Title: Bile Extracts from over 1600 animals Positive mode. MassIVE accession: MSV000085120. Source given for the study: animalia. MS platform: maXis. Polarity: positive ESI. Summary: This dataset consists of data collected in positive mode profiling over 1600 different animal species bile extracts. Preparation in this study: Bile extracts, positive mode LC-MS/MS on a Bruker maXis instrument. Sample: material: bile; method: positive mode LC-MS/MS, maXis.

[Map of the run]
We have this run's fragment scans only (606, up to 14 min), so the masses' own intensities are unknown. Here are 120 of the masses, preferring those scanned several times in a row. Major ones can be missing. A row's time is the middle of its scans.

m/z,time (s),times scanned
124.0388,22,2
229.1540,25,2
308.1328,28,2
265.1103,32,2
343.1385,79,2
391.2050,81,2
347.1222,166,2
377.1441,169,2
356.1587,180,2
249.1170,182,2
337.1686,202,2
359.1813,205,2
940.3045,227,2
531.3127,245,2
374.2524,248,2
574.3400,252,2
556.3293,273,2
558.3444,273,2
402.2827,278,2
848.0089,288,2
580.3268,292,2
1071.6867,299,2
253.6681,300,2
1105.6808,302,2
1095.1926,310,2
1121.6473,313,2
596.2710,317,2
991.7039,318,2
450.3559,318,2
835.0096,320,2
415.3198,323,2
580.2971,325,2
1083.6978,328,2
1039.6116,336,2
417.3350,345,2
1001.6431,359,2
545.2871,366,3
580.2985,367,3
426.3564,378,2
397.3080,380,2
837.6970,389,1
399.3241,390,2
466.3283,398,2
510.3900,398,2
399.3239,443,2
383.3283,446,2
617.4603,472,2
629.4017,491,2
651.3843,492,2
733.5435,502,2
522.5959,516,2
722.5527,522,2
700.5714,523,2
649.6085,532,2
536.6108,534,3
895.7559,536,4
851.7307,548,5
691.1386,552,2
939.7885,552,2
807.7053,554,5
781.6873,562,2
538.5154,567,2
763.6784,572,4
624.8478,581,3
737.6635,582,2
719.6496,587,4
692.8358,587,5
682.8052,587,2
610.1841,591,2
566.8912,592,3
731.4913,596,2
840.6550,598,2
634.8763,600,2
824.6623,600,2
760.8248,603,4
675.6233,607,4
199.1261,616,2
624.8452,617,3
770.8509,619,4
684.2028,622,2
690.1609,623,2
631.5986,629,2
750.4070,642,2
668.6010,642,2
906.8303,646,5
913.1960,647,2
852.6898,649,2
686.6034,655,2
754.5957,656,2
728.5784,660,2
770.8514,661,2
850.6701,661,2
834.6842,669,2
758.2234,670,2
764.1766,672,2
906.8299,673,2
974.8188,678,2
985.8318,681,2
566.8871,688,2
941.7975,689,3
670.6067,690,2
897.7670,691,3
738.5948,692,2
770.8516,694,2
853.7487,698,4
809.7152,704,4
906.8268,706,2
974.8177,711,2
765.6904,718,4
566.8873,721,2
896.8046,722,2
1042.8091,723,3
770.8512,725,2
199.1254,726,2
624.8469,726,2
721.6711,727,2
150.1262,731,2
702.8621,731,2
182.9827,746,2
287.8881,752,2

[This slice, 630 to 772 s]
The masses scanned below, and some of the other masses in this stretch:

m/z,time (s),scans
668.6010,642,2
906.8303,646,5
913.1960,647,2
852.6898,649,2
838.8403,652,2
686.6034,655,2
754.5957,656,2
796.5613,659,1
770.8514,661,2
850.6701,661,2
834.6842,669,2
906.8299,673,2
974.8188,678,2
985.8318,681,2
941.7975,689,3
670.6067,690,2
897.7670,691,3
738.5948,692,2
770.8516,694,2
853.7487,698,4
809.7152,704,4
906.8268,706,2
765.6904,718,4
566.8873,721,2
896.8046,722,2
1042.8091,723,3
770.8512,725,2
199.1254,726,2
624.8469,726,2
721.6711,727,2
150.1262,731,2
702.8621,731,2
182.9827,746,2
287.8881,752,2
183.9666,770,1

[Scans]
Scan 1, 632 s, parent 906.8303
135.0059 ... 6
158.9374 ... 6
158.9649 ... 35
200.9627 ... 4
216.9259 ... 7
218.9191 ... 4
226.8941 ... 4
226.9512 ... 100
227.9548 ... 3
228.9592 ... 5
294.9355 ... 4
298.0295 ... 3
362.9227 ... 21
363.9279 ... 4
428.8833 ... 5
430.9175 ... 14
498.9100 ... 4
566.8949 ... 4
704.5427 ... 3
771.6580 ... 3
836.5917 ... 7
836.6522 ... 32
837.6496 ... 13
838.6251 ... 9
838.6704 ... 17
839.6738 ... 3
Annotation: Likely salt cluster ion. A better scan would help confirm this. (p = 0.88)

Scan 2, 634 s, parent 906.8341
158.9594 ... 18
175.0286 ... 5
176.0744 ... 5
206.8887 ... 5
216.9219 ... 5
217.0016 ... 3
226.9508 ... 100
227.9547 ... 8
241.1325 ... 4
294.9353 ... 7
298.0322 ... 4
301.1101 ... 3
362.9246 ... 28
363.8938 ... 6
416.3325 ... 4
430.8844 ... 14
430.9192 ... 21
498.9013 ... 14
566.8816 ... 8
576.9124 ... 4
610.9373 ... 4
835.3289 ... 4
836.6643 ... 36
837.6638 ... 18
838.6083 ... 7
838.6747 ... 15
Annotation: Likely salt cluster ion: C13H9O22F6Na12+. A better scan would help confirm this. (p = 0.77)

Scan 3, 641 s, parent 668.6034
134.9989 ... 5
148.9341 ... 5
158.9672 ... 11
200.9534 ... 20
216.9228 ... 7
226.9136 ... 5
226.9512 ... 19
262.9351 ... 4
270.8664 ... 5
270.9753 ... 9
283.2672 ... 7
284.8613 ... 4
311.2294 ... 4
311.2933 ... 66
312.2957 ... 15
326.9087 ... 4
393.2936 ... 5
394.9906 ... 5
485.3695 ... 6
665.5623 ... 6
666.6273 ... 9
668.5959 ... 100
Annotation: Likely inorganic or metal-containing ion. (p = 0.80)

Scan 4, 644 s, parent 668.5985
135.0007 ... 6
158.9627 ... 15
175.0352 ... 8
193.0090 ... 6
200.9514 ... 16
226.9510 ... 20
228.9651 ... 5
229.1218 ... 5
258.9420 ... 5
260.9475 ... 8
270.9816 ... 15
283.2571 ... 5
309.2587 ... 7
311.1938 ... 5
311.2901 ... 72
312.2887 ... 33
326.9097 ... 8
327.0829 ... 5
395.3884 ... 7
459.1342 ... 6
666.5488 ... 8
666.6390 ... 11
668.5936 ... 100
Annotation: Ion formula probably C44H78NO3+. A better scan would help confirm this. Some main peaks are unassigned, so the spectrum may be mixed.

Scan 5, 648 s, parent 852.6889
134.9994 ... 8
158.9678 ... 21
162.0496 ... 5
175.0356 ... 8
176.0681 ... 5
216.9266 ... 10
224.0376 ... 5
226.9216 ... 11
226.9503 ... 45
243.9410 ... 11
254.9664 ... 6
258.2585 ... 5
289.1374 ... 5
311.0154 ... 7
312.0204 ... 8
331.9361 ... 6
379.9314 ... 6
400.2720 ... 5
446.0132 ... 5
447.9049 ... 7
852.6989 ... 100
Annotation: Ion formula probably C47H96N3NaO6P+. This ion alone may not settle the call.

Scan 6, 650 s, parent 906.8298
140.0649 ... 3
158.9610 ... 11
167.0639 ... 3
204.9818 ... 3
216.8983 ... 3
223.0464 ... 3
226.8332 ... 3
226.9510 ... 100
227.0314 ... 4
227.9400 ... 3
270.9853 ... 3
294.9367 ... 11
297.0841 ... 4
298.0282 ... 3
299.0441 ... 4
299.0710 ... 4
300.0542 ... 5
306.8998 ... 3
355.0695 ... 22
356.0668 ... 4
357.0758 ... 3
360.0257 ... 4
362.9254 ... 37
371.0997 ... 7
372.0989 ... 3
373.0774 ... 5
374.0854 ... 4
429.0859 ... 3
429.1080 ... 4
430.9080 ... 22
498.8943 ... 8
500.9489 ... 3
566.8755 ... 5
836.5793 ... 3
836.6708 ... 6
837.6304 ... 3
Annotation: Likely salt cluster ion. A better scan would help confirm this. (p = 0.88)

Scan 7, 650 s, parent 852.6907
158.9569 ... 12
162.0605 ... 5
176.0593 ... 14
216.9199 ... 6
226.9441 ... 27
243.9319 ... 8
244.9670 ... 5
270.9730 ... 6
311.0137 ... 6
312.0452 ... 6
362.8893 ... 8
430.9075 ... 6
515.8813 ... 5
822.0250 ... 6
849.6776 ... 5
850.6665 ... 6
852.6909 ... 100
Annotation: Ion formula probably C47H96N3NaO6P+. This ion alone may not settle the call.

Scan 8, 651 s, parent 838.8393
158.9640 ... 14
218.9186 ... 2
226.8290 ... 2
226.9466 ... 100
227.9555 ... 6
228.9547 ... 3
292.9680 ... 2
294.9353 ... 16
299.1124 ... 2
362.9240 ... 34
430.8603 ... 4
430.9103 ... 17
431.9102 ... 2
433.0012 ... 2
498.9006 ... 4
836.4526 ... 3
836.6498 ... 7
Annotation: Likely salt cluster ion. (p = 0.89)

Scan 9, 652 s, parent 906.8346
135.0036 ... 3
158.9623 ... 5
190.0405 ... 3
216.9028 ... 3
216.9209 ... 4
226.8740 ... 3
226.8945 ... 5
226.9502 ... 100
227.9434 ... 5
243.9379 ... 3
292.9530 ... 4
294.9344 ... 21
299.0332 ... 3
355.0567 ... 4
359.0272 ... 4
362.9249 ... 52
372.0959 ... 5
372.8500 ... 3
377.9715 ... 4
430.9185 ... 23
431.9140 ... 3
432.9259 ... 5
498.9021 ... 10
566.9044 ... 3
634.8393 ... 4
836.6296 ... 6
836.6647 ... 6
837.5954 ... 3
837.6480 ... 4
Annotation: Likely salt cluster ion: C13H9O22F6Na12+. A better scan would help confirm this. (p = 0.75)

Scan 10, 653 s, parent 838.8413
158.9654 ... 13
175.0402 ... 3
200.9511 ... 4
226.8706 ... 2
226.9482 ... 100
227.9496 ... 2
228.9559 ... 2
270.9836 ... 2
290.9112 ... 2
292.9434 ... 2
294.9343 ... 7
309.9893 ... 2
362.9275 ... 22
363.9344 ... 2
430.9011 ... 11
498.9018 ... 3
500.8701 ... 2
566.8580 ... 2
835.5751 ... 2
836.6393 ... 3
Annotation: Likely salt cluster ion. (p = 0.89)

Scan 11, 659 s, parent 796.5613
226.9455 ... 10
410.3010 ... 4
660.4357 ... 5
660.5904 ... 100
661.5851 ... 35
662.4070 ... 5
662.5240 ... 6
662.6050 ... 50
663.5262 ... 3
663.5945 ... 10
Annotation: Ion formula probably C45H81NO8P+.

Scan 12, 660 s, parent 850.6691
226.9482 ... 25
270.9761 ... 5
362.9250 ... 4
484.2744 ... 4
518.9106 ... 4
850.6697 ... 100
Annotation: Ion formula probably C48H93NNaO9+. This ion alone may not settle the call.

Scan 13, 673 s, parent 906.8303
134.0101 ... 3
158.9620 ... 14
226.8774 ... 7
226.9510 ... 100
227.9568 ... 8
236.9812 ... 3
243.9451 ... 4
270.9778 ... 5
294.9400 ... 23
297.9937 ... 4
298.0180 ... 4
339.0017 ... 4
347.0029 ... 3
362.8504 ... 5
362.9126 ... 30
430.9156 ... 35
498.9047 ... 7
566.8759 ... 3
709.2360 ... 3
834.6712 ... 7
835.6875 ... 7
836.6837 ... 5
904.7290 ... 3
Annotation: Likely salt cluster ion. A better scan would help confirm this. (p = 0.88)

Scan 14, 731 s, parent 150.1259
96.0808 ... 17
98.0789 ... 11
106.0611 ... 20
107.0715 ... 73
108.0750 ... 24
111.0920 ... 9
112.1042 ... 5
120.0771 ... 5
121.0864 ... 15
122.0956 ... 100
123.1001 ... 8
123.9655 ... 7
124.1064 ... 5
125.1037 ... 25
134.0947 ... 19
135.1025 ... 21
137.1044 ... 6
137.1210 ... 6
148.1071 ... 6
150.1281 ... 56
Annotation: The ion is C10H16N+. (p = 1.00).
Peak formulas, by exact mass: 150.1281 = C10H16N+ (precursor) | 134.0947 = C9H12N+ (loss of CH4) | 122.0956 = C8H12N+ (loss of C2H4) | 96.0808 = C6H10N+ (loss of C4H6)

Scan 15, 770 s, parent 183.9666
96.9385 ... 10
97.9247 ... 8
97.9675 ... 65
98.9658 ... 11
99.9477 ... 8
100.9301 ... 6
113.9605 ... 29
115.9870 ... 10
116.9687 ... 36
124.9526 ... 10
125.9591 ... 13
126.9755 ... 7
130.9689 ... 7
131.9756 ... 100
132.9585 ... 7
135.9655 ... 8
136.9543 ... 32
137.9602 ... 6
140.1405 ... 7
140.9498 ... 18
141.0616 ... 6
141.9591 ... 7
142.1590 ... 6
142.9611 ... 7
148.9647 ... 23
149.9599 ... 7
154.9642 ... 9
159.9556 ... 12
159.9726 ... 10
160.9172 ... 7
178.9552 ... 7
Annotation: Mass differences fit C3H2O3 to 97.9675.

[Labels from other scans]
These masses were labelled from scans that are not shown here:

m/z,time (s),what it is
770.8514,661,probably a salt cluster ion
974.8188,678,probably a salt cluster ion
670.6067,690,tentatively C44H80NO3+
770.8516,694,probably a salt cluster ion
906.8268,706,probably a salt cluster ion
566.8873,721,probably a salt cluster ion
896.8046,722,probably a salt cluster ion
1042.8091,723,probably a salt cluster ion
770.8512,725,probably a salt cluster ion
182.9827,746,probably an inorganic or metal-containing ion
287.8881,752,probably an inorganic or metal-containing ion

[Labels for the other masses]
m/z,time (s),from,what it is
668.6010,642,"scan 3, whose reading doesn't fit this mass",not assigned
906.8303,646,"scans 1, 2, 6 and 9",probably a salt cluster ion
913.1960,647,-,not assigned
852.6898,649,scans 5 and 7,tentatively C47H96N3NaO6P+
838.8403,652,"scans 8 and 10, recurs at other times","probably a salt cluster ion (perhaps background, or a peak's tail)"
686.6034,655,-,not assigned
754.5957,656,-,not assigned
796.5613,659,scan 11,perhaps an isotope peak of C45H81NO8P+
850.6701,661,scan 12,tentatively C48H93NNaO9+
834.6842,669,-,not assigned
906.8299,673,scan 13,probably a salt cluster ion
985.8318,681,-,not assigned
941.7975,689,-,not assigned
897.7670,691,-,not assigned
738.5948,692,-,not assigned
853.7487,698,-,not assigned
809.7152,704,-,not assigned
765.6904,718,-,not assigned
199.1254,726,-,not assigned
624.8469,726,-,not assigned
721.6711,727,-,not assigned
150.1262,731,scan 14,C10H16N+
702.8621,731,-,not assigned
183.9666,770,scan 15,not assigned